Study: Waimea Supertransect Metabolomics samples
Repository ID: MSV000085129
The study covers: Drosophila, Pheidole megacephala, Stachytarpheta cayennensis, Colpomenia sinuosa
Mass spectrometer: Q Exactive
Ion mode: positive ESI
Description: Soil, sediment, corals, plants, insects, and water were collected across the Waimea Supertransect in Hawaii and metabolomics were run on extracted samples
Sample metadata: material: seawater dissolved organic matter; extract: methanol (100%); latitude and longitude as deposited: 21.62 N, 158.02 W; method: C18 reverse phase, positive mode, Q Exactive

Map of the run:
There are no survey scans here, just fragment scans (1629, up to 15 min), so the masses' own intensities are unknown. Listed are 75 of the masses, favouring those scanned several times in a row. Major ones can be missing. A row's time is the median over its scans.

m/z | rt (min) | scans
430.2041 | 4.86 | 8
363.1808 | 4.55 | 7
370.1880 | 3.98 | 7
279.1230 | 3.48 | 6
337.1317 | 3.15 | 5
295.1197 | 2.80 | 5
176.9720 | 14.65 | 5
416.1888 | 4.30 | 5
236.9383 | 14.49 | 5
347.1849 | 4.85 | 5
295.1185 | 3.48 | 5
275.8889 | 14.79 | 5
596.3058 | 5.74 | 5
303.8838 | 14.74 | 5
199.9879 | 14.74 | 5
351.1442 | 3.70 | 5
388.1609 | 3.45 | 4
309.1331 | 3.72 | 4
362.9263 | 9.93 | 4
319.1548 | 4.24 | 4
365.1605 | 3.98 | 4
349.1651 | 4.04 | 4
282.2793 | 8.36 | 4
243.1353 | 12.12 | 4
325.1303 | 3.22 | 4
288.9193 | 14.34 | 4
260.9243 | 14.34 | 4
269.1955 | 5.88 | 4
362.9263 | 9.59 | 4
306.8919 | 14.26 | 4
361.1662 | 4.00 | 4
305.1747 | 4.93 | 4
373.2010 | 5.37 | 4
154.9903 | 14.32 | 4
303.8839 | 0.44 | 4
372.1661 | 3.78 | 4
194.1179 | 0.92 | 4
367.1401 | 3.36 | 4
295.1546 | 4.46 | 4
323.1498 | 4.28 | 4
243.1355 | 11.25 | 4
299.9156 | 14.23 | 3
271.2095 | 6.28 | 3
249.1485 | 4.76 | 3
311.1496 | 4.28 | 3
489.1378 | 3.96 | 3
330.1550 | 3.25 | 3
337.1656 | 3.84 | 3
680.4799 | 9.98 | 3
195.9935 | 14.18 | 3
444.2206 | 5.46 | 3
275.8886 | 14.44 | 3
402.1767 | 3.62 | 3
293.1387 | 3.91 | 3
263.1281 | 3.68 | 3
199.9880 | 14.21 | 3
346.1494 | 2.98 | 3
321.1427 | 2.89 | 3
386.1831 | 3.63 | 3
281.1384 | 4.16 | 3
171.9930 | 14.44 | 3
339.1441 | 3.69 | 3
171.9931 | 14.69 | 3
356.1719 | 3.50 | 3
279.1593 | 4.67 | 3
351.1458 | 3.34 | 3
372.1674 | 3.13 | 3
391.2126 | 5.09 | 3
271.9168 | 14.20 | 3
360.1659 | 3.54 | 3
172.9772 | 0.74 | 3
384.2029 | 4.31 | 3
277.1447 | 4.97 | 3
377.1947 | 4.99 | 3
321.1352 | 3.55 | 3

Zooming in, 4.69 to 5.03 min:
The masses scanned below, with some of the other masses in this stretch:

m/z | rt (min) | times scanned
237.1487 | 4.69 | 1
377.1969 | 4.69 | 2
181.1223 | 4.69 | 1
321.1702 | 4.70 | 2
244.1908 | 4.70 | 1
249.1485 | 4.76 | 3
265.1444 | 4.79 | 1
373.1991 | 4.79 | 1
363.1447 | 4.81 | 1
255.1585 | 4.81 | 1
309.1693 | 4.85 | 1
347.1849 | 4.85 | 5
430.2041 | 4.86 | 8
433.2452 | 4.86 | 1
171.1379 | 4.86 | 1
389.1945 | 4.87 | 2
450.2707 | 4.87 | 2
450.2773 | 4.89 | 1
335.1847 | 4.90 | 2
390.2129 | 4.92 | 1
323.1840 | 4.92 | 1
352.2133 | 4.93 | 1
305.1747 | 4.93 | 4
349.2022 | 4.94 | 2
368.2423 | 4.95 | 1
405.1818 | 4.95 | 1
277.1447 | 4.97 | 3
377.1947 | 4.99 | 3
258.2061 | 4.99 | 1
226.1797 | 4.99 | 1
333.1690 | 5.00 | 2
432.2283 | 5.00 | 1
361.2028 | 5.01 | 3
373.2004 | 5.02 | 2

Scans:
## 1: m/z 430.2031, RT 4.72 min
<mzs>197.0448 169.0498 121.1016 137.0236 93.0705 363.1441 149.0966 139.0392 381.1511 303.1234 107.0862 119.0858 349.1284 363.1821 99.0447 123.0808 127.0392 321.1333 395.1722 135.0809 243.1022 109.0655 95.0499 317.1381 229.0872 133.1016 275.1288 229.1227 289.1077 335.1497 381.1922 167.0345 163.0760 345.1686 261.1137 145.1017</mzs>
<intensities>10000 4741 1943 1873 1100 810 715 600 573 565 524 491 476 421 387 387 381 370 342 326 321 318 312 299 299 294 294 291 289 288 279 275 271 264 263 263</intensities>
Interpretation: Probably not a sample metabolite as such: calcium adduct ion, CaC15H38N2O7S+. (p = 0.54)

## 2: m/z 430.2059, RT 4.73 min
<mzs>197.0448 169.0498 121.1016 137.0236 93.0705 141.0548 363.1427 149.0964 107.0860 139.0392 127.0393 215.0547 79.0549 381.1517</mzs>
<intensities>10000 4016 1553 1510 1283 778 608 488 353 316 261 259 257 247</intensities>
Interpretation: Best ion formula, uncertain: C20H32NO9+. A better scan would help confirm this. (p = 0.54).
Annotated peaks: 197.0448 = C9H9O5+; 169.0498 = C8H9O4+; 149.0964 = C10H13O+; 141.0548 = C7H9O3+; 137.0236 = C7H5O3+; 121.1016 = C9H13+; 93.0705 = C7H9+

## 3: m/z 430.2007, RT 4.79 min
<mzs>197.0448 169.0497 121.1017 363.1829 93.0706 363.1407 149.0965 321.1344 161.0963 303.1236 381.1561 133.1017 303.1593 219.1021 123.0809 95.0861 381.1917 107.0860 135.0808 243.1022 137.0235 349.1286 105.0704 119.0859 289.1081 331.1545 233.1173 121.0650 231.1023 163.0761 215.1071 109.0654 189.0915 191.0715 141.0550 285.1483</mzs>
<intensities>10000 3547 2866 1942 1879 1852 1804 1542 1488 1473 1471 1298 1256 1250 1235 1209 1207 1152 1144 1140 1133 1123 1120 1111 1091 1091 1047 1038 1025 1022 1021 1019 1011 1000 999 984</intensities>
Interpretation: Probably not a sample metabolite as such: calcium adduct ion, CaC15H38N2O7S+. (p = 0.54)

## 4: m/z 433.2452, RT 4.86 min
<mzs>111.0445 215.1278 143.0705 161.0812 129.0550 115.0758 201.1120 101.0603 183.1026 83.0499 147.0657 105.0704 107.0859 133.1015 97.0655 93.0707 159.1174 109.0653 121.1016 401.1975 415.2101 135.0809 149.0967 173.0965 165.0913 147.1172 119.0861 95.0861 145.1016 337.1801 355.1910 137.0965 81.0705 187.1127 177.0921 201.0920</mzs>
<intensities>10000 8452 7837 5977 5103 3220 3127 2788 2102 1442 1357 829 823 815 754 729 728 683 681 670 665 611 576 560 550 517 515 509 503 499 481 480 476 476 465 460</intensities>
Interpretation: C21H37O9+; most likely C21H36O9 as [M+H]+. No structure assigned. (p = 0.73).
Annotated peaks: 215.1278 = C11H19O4+; 201.1120 = C10H17O4+; 201.0920 = C13H13O2+; 187.1127 = C13H15O+; 183.1026 = C10H15O3+; 177.0921 = C11H13O2+; 173.0965 = C12H13O+; 165.0913 = C10H13O2+; 161.0812 = C7H13O4+; 159.1174 = C12H15+; 149.0967 = C10H13O+; 147.1172 = C11H15+; 147.0657 = C6H11O4+; 145.1016 = C11H13+; 143.0705 = C7H11O3+; 137.0965 = C9H13O+; 135.0809 = C9H11O+; 133.1015 = C10H13+; 129.0550 = C6H9O3+; 121.1016 = C9H13+; 119.0861 = C9H11+; 115.0758 = C6H11O2+; 111.0445 = C6H7O2+; 109.0653 = C7H9O+; 107.0859 = C8H11+; 105.0704 = C8H9+; 101.0603 = C5H9O2+; 97.0655 = C6H9O+; 95.0861 = C7H11+; 93.0707 = C7H9+; 83.0499 = C5H7O+; 81.0705 = C6H9+

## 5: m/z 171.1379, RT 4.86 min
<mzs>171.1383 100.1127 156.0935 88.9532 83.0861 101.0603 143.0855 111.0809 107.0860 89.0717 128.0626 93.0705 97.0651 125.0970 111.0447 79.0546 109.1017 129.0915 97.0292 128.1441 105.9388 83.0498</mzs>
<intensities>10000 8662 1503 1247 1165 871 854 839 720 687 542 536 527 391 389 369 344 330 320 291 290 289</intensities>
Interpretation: C10H19O2+; most likely C10H18O2 as [M+H]+. No structure assigned.

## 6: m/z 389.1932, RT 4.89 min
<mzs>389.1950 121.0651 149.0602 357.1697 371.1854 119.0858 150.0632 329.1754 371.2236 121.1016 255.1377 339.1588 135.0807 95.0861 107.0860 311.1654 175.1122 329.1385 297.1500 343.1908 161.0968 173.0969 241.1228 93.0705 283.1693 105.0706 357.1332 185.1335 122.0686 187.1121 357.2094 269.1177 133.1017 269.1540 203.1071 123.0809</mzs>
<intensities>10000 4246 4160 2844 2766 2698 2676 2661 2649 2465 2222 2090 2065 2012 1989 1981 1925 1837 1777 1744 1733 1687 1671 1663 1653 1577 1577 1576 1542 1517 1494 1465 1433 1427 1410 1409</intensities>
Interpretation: Best ion formula, uncertain: C20H30NaO6+. (p = 0.70).
Annotated peaks: 389.1950 = C20H30NaO6+ precursor; 371.1854 = C20H28NaO5+ (loss of H2O); 357.1697 = C19H26NaO5+ (loss of CH4O); 343.1908 = C19H28NaO4+ (loss of CH2O2); 329.1385 = C17H22NaO5+ (loss of C3H8O); 311.1654 = C20H23O3+; 297.1500 = C19H21O3+; 269.1540 = C18H21O2+; 269.1177 = C17H17O3+; 203.1071 = C13H15O2+ (loss of C7H15NaO4); 187.1121 = C13H15O+; 185.1335 = C14H17+; 175.1122 = C12H15O+; 173.0969 = C12H13O+; 161.0968 = C11H13O+; 149.0602 = C9H9O2+; 135.0807 = C9H11O+; 133.1017 = C10H13+; 123.0809 = C8H11O+; 121.1016 = C9H13+; 121.0651 = C8H9O+; 119.0858 = C9H11+; 107.0860 = C8H11+; 105.0706 = C8H9+; 95.0861 = C7H11+; 93.0705 = C7H9+

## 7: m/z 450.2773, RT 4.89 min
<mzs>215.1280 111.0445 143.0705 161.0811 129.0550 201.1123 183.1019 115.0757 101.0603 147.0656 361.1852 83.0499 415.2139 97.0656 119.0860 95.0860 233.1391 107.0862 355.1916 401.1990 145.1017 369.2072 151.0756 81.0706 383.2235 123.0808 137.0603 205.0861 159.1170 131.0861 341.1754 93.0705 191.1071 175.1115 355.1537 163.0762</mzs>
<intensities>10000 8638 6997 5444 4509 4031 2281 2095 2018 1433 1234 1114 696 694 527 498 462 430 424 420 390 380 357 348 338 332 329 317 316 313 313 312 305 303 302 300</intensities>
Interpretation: Small ions: 119.0860 C9H11+, 101.0603 C5H9O2+, 97.0656 C6H9O+, 83.0499 C5H7O+. Candidate ion formulas, none certain: C25H41NO4P+ 0.43.

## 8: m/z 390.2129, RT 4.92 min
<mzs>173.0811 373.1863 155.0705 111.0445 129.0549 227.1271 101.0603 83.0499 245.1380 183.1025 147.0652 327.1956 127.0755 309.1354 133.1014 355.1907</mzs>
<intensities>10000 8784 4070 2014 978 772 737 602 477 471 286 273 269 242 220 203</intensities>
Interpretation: C18H32NO8+; most likely C18H28O8 as [M+NH4]+. No structure assigned. (p = 0.99). Likely class: Carboxylic acids and derivatives.
Annotated peaks: 373.1863 = C18H29O8+ (loss of NH3); 183.1025 = C10H15O3+; 173.0811 = C8H13O4+; 155.0705 = C8H11O3+; 129.0549 = C6H9O3+; 111.0445 = C6H7O2+; 101.0603 = C5H9O2+; 83.0499 = C5H7O+
Candidates for C18H28O8 [M+NH4]+, with the chance of each: 11% O=C1CCCCC(=O)OCCOC(=O)CCCCC(=O)OCCCCO1 (in silico); 89% something else

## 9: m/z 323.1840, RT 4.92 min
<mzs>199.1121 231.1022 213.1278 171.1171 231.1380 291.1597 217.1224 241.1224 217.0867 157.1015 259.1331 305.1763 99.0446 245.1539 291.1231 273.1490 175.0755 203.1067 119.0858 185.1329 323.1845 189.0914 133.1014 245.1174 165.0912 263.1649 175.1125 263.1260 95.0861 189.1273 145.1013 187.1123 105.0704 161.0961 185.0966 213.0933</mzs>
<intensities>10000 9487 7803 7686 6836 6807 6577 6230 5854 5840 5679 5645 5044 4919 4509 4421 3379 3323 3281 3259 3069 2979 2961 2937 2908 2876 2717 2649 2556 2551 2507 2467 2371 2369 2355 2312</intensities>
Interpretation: C18H27O5+; most likely C18H26O5 as [M+H]+. No structure assigned. (p = 0.82).
Annotated peaks: 323.1845 = C18H27O5+ precursor; 305.1763 = C18H25O4+ (loss of H2O); 291.1597 = C17H23O4+ (loss of CH4O); 273.1490 = C17H21O3+; 263.1649 = C16H23O3+ (loss of C2H4O2); 259.1331 = C16H19O3+; 245.1539 = C16H21O2+ (loss of C2H6O3); 245.1174 = C15H17O3+; 241.1224 = C16H17O2+; 231.1380 = C15H19O2+ (loss of C3H8O3); 217.1224 = C14H17O2+ (loss of C4H10O3); 213.1278 = C15H17O+; 203.1067 = C13H15O2+ (loss of C5H12O3); 189.1273 = C13H17O+ (loss of C5H10O4); 189.0914 = C12H13O2+ (loss of C6H14O3); 187.1123 = C13H15O+ (loss of C5H12O4); 185.1329 = C14H17+ (loss of C4H10O5); 175.1125 = C12H15O+ (loss of C6H12O4); 175.0755 = C11H11O2+ (loss of C7H16O3); 171.1171 = C13H15+ (loss of C5H12O5); 165.0912 = C10H13O2+ (loss of C8H14O3); 161.0961 = C11H13O+ (loss of C7H14O4); 157.1015 = C12H13+ (loss of C6H14O5); 145.1013 = C11H13+ (loss of C7H14O5); 133.1014 = C10H13+ (loss of C8H14O5); 119.0858 = C9H11+; 105.0704 = C8H9+; 99.0446 = C5H7O2+; 95.0861 = C7H11+

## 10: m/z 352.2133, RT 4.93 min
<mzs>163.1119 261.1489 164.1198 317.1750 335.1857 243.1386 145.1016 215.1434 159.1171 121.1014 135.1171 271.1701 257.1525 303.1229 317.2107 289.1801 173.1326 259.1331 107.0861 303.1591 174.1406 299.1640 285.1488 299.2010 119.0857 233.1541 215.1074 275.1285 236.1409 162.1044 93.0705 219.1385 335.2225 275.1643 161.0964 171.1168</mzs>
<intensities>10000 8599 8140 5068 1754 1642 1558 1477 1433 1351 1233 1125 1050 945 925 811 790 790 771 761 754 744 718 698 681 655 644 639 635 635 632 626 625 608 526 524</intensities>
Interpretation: Probably not a sample metabolite as such: calcium adduct ion, CaC15H36O6+. (p = 0.61)

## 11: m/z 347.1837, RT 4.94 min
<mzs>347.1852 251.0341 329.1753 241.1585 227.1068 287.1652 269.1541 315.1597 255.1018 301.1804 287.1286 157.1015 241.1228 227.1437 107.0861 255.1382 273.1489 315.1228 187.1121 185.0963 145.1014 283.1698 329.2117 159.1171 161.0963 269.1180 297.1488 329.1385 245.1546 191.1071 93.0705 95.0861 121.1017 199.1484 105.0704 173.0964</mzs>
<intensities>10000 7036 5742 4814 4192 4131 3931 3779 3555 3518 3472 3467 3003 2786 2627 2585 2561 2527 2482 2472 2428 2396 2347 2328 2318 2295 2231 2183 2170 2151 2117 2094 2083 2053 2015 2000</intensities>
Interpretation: Ion formula C20H27O5+; adduct and structure open. (p = 1.00).
Annotated peaks: 347.1852 = C20H27O5+ precursor; 329.1753 = C20H25O4+ (loss of H2O); 315.1597 = C19H23O4+ (loss of CH4O); 301.1804 = C19H25O3+ (loss of CH2O2); 297.1488 = C19H21O3+; 287.1652 = C18H23O3+ (loss of C2H4O2); 287.1286 = C17H19O4+ (loss of C3H8O); 283.1698 = C19H23O2+ (loss of CH2O2 + H2O); 273.1489 = C17H21O3+ (loss of C3H6O2); 269.1541 = C18H21O2+ (loss of C2H6O3); 269.1180 = C17H17O3+; 255.1382 = C17H19O2+ (loss of C3H8O3); 245.1546 = C16H21O2+ (loss of C4H6O3); 241.1585 = C17H21O+ (loss of C3H6O4); 241.1228 = C16H17O2+ (loss of C4H10O3); 227.1437 = C16H19O+ (loss of C4H8O4); 227.1068 = C15H15O2+ (loss of C5H12O3); 199.1484 = C15H19+ (loss of C5H8O5); 191.1071 = C12H15O2+ (loss of C8H12O3); 187.1121 = C13H15O+ (loss of C7H12O4); 185.0963 = C13H13O+ (loss of C7H14O4); 173.0964 = C12H13O+ (loss of C8H14O4); 161.0963 = C11H13O+ (loss of C9H14O4); 159.1171 = C12H15+ (loss of C8H12O5); 157.1015 = C12H13+ (loss of C8H14O5); 145.1014 = C11H13+; 121.1017 = C9H13+; 107.0861 = C8H11+; 105.0704 = C8H9+; 95.0861 = C7H11+; 93.0705 = C7H9+

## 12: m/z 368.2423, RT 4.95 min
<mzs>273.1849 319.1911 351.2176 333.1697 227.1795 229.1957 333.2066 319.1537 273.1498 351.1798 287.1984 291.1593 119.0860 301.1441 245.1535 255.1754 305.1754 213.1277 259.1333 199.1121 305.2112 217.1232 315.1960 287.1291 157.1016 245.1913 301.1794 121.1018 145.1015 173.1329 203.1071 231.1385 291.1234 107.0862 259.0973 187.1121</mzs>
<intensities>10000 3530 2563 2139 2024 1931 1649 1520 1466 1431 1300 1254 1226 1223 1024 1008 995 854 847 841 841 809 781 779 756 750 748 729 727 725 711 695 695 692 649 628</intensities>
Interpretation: C20H34NO5+; most likely C20H30O5 as [M+NH4]+. No structure assigned. (p = 0.99).
Annotated peaks: 351.2176 = C20H31O5+ (loss of NH3); 333.2066 = C20H29O4+ (loss of H2O + NH3); 319.1911 = C19H27O4+; 315.1960 = C20H27O3+ (loss of 2 H2O + NH3); 305.2112 = C19H29O3+ (loss of CH5NO2); 305.1754 = C18H25O4+; 291.1593 = C17H23O4+; 273.1849 = C18H25O2+; 273.1498 = C17H21O3+; 255.1754 = C18H23O+; 245.1913 = C17H25O+ (loss of C3H9NO4); 229.1957 = C17H25+ (loss of C3H9NO5); 227.1795 = C17H23+; 199.1121 = C14H15O+; 187.1121 = C13H15O+; 173.1329 = C13H17+ (loss of C7H17NO5); 157.1016 = C12H13+; 145.1015 = C11H13+; 121.1018 = C9H13+; 119.0860 = C9H11+; 107.0862 = C8H11+

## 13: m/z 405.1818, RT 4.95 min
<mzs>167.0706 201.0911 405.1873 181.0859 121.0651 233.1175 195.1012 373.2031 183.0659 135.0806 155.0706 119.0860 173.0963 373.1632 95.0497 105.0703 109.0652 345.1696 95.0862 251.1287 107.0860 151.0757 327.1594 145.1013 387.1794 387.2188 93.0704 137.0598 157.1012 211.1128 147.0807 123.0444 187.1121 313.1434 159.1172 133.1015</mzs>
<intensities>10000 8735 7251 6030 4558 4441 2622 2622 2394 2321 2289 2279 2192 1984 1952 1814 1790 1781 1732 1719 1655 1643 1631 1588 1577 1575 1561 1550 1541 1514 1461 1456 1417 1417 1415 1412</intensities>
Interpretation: Small ions: 159.1172 C12H15+, 157.1012 C12H13+, 145.1013 C11H13+, 133.1015 C10H13+, 119.0860 C9H11+, 107.0860 C8H11+, 105.0703 C8H9+, 95.0862 C7H11+, 95.0497 C6H7O+, 93.0704 C7H9+. Candidate ion formulas, none certain: C24H25N2O4+ 0.28; C21H26FN2O5+ 0.12.

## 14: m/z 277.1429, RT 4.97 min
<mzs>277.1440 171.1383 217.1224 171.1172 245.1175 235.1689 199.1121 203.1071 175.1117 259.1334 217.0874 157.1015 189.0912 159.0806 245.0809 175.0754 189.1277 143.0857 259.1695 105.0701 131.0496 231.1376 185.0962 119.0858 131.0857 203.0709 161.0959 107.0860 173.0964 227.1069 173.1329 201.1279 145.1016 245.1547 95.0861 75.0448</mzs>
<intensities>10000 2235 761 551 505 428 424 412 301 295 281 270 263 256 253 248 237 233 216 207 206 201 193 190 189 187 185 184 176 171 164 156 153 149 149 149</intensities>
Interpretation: Ion formula C16H21O4+; adduct and structure open. (p = 1.00).
Annotated peaks: 277.1440 = C16H21O4+ precursor; 259.1334 = C16H19O3+ (loss of H2O); 245.1175 = C15H17O3+ (loss of CH4O); 227.1069 = C15H15O2+; 217.1224 = C14H17O2+ (loss of C2H4O2); 217.0874 = C13H13O3+ (loss of C3H8O); 203.1071 = C13H15O2+ (loss of C3H6O2); 203.0709 = C12H11O3+ (loss of C4H10O); 201.1279 = C14H17O+ (loss of C2H4O3); 199.1121 = C14H15O+ (loss of C2H6O3); 189.1277 = C13H17O+ (loss of C3H4O3); 189.0912 = C12H13O2+ (loss of C4H8O2); 185.0962 = C13H13O+ (loss of C3H8O3); 175.1117 = C12H15O+ (loss of C4H6O3); 175.0754 = C11H11O2+ (loss of C5H10O2); 173.1329 = C13H17+ (loss of C3H4O4); 173.0964 = C12H13O+ (loss of C4H8O3); 171.1172 = C13H15+ (loss of C3H6O4); 161.0959 = C11H13O+ (loss of C5H8O3); 159.0806 = C11H11O+ (loss of C5H10O3); 157.1015 = C12H13+ (loss of C4H8O4); 145.1016 = C11H13+ (loss of C5H8O4); 143.0857 = C11H11+ (loss of C5H10O4); 131.0857 = C10H11+ (loss of C6H10O4); 131.0496 = C9H7O+ (loss of C7H14O3); 119.0858 = C9H11+ (loss of C7H10O4); 107.0860 = C8H11+ (loss of C8H10O4); 105.0701 = C8H9+ (loss of C8H12O4); 95.0861 = C7H11+ (loss of C9H10O4); 75.0448 = C3H7O2+

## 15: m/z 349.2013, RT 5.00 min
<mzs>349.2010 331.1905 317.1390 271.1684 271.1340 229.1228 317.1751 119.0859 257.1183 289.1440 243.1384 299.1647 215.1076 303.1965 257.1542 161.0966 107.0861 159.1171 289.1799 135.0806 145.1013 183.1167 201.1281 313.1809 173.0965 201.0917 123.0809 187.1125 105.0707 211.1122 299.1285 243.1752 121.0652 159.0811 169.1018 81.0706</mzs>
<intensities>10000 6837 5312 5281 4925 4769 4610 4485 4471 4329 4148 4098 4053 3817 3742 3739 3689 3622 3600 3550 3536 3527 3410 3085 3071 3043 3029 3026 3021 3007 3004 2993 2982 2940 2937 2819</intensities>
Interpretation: C20H29O5+; most likely C20H28O5 as [M+H]+. No structure assigned. (p = 0.82).
Annotated peaks: 349.2010 = C20H29O5+ precursor; 331.1905 = C20H27O4+ (loss of H2O); 317.1751 = C19H25O4+ (loss of CH4O); 313.1809 = C20H25O3+ (loss of 2 H2O); 303.1965 = C19H27O3+ (loss of CH2O2); 299.1647 = C19H23O3+; 289.1799 = C18H25O3+ (loss of C2H4O2); 289.1440 = C17H21O4+ (loss of C3H8O); 271.1340 = C17H19O3+; 257.1542 = C17H21O2+ (loss of C3H8O3); 243.1752 = C17H23O+ (loss of C3H6O4); 243.1384 = C16H19O2+ (loss of C4H10O3); 229.1228 = C15H17O2+ (loss of C5H12O3); 215.1076 = C14H15O2+ (loss of C6H14O3); 201.1281 = C14H17O+ (loss of C6H12O4); 201.0917 = C13H13O2+ (loss of C7H16O3); 187.1125 = C13H15O+ (loss of C7H14O4); 183.1167 = C14H15+ (loss of C6H14O5); 173.0965 = C12H13O+ (loss of C8H16O4); 169.1018 = C13H13+ (loss of C7H16O5); 161.0966 = C11H13O+ (loss of C9H16O4); 159.1171 = C12H15+ (loss of C8H14O5); 159.0811 = C11H11O+ (loss of C9H18O4); 145.1013 = C11H13+; 135.0806 = C9H11O+; 123.0809 = C8H11O+; 121.0652 = C8H9O+; 119.0859 = C9H11+; 107.0861 = C8H11+; 105.0707 = C8H9+; 81.0706 = C6H9+

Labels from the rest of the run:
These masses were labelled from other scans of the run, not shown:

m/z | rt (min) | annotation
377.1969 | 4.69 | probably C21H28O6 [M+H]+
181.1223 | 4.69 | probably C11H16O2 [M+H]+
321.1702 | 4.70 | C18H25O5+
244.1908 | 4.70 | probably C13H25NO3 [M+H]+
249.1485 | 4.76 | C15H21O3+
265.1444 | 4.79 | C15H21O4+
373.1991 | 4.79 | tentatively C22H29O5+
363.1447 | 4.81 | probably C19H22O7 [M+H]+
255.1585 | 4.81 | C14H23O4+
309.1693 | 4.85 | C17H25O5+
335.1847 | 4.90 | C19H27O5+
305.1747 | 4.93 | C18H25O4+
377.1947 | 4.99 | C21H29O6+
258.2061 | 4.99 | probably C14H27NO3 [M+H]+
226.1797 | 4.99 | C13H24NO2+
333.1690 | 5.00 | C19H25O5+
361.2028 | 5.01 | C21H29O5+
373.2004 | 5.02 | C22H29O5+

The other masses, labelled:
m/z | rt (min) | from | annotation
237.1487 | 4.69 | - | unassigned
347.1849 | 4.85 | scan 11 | C20H27O5+
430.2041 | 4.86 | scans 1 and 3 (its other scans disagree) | probably a calcium adduct ion
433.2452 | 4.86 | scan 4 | probably C21H36O9 [M+H]+
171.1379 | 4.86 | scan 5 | probably C10H18O2 [M+H]+
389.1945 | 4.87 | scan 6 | tentatively C20H30NaO6+
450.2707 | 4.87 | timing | probably [M+NH4]+ of the molecule that gives 433.2452 (C21H36O9)
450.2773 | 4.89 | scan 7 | unassigned
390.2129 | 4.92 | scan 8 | probably C18H28O8 [M+NH4]+
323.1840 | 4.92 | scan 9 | probably C18H26O5 [M+H]+
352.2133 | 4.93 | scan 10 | probably a calcium adduct ion
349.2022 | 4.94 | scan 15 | probably C20H28O5 [M+H]+
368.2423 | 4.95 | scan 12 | probably C20H30O5 [M+NH4]+
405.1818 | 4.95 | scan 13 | unassigned
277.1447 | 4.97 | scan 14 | C16H21O4+
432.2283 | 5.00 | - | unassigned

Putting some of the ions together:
- At 4.86 min, 2 masses probably come from one molecule, C21H36O9: 433.2452 [M+H]+ and 450.2707 [M+NH4]+.